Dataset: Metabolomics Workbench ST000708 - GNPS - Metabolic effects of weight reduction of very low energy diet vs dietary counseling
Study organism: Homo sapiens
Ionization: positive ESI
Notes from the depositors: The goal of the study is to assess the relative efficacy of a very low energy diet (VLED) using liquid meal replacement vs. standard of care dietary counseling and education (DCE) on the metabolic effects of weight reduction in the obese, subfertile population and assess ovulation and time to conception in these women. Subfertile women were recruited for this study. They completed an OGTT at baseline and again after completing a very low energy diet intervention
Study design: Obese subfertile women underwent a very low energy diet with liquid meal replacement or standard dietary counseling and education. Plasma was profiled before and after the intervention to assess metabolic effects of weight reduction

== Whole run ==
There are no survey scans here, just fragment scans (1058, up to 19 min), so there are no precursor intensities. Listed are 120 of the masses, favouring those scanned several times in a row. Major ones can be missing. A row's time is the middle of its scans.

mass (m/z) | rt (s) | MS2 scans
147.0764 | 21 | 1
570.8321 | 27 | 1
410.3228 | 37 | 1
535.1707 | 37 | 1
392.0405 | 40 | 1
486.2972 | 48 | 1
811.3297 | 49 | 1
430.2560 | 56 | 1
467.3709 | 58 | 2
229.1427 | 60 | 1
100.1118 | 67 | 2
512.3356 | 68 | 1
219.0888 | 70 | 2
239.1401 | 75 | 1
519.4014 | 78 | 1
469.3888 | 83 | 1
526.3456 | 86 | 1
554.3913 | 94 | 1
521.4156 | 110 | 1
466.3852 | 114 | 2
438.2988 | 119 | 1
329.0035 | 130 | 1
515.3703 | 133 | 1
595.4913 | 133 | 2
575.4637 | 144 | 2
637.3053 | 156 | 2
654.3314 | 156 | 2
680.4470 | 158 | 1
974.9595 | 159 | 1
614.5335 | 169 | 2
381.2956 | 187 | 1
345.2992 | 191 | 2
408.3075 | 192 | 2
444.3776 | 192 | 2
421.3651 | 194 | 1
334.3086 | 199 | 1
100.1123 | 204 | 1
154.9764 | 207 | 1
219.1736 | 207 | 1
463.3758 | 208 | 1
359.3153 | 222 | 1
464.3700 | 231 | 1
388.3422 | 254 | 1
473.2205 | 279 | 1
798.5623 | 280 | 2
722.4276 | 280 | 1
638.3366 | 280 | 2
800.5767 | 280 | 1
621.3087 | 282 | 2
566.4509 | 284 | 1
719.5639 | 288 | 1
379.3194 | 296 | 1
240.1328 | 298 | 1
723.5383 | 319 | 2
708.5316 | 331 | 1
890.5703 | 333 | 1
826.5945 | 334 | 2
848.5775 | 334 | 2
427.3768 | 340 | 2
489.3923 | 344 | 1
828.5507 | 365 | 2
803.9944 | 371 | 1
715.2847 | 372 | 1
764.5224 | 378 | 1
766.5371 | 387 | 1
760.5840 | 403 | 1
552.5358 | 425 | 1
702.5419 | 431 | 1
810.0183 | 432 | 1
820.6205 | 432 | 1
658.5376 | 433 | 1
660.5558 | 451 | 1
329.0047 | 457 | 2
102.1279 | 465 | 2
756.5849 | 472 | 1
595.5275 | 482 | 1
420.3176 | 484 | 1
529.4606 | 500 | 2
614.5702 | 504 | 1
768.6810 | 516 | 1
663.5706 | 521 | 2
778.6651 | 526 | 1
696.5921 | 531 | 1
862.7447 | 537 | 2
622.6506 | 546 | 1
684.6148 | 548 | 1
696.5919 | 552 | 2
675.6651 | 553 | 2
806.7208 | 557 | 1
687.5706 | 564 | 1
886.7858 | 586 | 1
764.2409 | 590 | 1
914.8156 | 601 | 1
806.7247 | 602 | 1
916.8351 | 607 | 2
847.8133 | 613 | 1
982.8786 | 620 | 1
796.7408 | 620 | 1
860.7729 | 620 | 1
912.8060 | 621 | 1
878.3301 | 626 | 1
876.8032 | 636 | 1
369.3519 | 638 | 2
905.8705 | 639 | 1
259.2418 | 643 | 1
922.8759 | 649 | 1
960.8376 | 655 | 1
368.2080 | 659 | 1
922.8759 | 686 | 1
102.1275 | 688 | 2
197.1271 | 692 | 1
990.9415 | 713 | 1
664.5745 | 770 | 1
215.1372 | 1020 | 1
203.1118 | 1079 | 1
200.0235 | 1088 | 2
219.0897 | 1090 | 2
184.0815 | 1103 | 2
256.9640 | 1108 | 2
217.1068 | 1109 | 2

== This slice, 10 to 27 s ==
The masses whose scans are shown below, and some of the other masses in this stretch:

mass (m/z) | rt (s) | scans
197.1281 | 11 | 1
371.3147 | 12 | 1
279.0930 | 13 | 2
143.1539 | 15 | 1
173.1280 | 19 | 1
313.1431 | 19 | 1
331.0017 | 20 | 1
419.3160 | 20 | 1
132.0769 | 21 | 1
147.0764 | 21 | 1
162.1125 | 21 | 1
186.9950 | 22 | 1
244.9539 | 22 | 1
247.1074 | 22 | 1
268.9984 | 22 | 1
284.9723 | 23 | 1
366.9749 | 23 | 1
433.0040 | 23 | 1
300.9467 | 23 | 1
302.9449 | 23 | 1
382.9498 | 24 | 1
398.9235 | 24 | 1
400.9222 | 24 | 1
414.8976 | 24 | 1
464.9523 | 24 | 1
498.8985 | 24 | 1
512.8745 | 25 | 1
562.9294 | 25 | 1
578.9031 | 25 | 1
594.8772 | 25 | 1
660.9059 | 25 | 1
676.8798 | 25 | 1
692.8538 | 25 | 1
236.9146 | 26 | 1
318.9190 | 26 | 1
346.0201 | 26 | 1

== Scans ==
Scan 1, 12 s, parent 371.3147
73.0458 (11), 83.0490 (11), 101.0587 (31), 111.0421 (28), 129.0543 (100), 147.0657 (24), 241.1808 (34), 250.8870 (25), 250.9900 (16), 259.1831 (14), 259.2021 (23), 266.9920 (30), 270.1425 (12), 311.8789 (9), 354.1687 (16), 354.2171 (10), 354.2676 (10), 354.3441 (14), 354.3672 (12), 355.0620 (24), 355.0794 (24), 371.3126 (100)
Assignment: Ion formula C22H43O4+; adduct and structure open.

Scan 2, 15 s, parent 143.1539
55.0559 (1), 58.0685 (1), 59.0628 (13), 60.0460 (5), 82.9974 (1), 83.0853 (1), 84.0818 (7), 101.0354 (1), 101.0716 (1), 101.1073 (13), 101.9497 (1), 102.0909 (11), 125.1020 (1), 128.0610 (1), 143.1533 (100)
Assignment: C8H19N2+; most likely C8H18N2 as [M+H]+. No structure assigned.

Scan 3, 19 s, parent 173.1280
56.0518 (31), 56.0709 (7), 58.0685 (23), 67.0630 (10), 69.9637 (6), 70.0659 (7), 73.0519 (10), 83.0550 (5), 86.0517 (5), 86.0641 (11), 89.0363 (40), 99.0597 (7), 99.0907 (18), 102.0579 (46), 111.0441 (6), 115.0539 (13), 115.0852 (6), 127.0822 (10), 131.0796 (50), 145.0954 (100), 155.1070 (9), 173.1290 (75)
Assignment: Tentative composition C8H17N2O2+. May be an in-source fragment. Some main peaks are unassigned, so the spectrum may be mixed.

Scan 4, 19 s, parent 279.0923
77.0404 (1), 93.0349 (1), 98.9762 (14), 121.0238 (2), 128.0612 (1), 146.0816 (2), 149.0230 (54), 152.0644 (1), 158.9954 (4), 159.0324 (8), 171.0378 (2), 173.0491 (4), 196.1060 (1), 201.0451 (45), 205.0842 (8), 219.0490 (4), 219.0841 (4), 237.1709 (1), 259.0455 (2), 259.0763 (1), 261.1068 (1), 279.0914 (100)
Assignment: Ion formula C18H16OP+; adduct and structure open.

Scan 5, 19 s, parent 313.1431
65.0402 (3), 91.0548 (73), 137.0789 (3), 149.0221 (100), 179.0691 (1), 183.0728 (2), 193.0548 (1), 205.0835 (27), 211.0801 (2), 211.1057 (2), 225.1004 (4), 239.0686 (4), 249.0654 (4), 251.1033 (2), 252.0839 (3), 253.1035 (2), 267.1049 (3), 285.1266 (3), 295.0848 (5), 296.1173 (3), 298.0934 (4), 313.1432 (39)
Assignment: [M+H]+ of C19H20O4; probably Benzyl butyl phthalate, CCCCOC(=O)c1ccccc1C(=O)OCc1ccccc1 or a near isomer. Estimated probability 0.78. Likely class: Benzene and substituted derivatives. A better scan would help confirm this.
Peak formulas, by exact mass:
  91.0548 = C7H7+
  149.0221 = C8H5O3+
  313.1432 = C19H21O4+ (precursor)

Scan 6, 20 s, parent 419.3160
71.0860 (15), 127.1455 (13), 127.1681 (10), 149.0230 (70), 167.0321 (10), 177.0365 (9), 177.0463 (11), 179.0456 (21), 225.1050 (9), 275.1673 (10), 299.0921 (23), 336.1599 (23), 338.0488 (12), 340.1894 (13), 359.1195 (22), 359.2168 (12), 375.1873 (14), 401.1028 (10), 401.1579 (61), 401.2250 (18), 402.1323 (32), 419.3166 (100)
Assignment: Tentative composition C26H43O4+.

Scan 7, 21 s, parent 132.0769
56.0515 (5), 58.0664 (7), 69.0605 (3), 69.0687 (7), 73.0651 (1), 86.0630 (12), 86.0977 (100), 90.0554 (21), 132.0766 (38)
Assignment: Ion formula C4H10N3O2+; adduct and structure open.

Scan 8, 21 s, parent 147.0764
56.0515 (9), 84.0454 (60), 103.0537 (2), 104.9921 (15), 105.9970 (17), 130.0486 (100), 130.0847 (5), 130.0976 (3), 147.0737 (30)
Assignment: Likely Glutamine, NC(=O)CCC(N)C(=O)O (C5H10N2O3, [M+H]+). Estimated probability 0.86. Likely class: Carboxylic acids and derivatives.
Ranked candidates for C5H10N2O3 [M+H]+:
  0.86 Glutamine, NC(=O)CCC(N)C(=O)O
  0.03 [(1R)-1,4-diamino-4-oxobutyl] formate, NC(=O)CCC(N)OC=O
  0.11 other
Peak formulas, by exact mass:
  84.0454 = C4H6NO+
  130.0486 = C5H8NO3+

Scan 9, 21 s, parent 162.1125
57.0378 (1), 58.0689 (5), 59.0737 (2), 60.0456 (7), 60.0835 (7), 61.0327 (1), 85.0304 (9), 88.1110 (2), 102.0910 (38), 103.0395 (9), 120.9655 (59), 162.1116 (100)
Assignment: Ion formula C7H16NO3+; adduct and structure open.

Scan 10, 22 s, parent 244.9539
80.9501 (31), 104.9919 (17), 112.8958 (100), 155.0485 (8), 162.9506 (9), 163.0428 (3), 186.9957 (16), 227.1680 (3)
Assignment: Reads as inorganic or metal-containing ion. Estimated probability 0.80.

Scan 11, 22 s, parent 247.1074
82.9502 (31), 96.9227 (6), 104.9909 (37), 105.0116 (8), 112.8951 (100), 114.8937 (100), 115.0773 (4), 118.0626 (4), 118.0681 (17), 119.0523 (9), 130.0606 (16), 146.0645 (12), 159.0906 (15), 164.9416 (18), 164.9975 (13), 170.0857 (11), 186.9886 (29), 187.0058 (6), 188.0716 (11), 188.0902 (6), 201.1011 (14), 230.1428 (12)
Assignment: Ion formula C13H15N2O3+; adduct and structure open. A better scan would help confirm this. Some main peaks are unassigned, so the spectrum may be mixed.

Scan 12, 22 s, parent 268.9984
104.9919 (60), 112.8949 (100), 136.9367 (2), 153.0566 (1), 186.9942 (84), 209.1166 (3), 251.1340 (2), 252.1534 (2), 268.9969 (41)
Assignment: Likely salt cluster ion: C6H9O6Na4+. Estimated probability 0.89.

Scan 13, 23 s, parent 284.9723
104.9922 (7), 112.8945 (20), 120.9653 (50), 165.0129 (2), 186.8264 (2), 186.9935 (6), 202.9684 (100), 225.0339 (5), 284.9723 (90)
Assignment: Reads as inorganic or metal-containing ion. Estimated probability 0.80.

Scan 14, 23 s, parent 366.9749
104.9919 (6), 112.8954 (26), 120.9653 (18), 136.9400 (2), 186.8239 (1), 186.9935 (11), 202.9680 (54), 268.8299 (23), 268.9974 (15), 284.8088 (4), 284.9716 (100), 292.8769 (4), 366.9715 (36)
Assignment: Reads as inorganic or metal-containing ion. Estimated probability 0.80.

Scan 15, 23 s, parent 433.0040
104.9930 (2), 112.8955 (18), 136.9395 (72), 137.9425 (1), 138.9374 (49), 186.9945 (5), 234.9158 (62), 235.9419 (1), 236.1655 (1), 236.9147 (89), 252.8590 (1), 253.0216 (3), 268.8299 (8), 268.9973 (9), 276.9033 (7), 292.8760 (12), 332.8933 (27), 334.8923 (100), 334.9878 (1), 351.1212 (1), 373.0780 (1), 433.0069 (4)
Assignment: Reads as inorganic or metal-containing ion. Estimated probability 0.80.

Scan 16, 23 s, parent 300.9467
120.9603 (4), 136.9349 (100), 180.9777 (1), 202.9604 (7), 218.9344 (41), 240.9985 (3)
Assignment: Reads as inorganic or metal-containing ion. Estimated probability 0.80.

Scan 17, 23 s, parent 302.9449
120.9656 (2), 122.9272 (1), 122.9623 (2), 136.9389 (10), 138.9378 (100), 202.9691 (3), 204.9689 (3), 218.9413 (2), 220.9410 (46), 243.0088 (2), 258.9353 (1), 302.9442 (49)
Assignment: Reads as inorganic or metal-containing ion. Estimated probability 0.80.

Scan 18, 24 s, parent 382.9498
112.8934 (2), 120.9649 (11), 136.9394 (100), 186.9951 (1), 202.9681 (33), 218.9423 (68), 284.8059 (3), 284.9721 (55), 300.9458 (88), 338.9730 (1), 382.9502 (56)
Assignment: Reads as inorganic or metal-containing ion. Estimated probability 0.80.

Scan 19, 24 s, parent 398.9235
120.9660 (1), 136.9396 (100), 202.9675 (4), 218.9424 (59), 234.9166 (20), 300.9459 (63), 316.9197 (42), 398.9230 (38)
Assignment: Reads as inorganic or metal-containing ion. Estimated probability 0.80.

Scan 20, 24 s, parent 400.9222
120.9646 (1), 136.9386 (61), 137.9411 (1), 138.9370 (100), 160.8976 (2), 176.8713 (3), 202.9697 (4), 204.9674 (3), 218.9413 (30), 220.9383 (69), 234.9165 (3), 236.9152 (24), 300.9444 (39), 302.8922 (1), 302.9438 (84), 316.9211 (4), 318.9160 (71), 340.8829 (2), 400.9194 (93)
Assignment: Reads as inorganic or metal-containing ion. Estimated probability 0.80.

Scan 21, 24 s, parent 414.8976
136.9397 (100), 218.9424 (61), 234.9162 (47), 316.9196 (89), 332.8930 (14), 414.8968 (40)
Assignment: Reads as inorganic or metal-containing ion. Estimated probability 0.80.

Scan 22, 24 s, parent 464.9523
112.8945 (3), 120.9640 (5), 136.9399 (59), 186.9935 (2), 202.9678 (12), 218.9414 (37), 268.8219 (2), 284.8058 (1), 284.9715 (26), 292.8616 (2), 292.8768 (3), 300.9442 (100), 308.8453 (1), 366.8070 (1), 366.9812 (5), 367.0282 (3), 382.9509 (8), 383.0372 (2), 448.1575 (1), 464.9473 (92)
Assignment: Reads as inorganic or metal-containing ion. Estimated probability 0.80.

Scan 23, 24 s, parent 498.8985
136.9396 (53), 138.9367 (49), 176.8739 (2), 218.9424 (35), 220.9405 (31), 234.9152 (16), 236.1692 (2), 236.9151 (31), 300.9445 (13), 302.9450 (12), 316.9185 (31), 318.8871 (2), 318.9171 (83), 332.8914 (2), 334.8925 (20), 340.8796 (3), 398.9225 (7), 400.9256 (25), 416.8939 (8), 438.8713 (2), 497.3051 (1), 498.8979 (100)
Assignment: Reads as salt cluster ion. Estimated probability 0.80.

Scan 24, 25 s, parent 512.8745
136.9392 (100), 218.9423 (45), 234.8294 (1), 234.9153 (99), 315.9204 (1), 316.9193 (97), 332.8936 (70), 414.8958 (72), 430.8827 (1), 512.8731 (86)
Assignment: Reads as inorganic or metal-containing ion. Estimated probability 0.80.

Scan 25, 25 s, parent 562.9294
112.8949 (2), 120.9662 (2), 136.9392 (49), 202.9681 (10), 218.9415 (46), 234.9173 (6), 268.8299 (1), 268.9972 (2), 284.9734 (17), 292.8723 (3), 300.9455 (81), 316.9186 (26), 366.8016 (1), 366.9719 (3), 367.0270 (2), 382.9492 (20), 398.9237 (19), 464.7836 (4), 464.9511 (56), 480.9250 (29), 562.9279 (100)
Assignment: Reads as inorganic or metal-containing ion. Estimated probability 0.80.

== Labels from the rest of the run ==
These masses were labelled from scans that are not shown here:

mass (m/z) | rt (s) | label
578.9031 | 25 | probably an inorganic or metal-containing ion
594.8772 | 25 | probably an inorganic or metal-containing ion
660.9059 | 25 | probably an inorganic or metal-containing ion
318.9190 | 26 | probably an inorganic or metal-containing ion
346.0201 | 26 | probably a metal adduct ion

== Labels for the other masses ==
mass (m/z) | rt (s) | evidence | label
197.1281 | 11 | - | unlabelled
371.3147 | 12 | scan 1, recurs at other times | probably C22H43O4+ (perhaps background, or a peak's tail)
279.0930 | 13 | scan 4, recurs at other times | probably C18H16OP+ (perhaps background, or a peak's tail)
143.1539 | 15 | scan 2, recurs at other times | probably C8H18N2 [M+H]+ (perhaps background, or a peak's tail)
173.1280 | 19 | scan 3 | tentatively C8H17N2O2+ (the spectrum may be mixed)
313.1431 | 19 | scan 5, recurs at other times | likely Benzyl butyl phthalate or an isomer, C19H20O4 [M+H]+, usually a lab contaminant (perhaps background, or a peak's tail)
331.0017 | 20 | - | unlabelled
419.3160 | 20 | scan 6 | tentatively C26H43O4+
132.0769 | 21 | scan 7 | probably C4H10N3O2+
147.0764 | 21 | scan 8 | likely Glutamine, C5H10N2O3 [M+H]+
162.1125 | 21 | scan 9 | probably C7H16NO3+
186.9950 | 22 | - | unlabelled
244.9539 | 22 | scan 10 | probably an inorganic or metal-containing ion
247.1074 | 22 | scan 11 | probably C13H15N2O3+ (the spectrum may be mixed)
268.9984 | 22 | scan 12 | probably a salt cluster ion
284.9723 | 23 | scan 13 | probably an inorganic or metal-containing ion
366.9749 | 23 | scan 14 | probably an inorganic or metal-containing ion
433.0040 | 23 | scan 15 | probably an inorganic or metal-containing ion
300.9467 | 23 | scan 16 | probably an inorganic or metal-containing ion
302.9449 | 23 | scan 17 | probably an inorganic or metal-containing ion
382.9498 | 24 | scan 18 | probably an inorganic or metal-containing ion
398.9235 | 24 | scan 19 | probably an inorganic or metal-containing ion
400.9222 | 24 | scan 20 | probably an inorganic or metal-containing ion
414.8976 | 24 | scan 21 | probably an inorganic or metal-containing ion
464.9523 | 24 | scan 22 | probably an inorganic or metal-containing ion
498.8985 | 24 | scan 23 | probably a salt cluster ion
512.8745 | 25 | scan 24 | probably an inorganic or metal-containing ion
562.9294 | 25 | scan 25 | probably an inorganic or metal-containing ion
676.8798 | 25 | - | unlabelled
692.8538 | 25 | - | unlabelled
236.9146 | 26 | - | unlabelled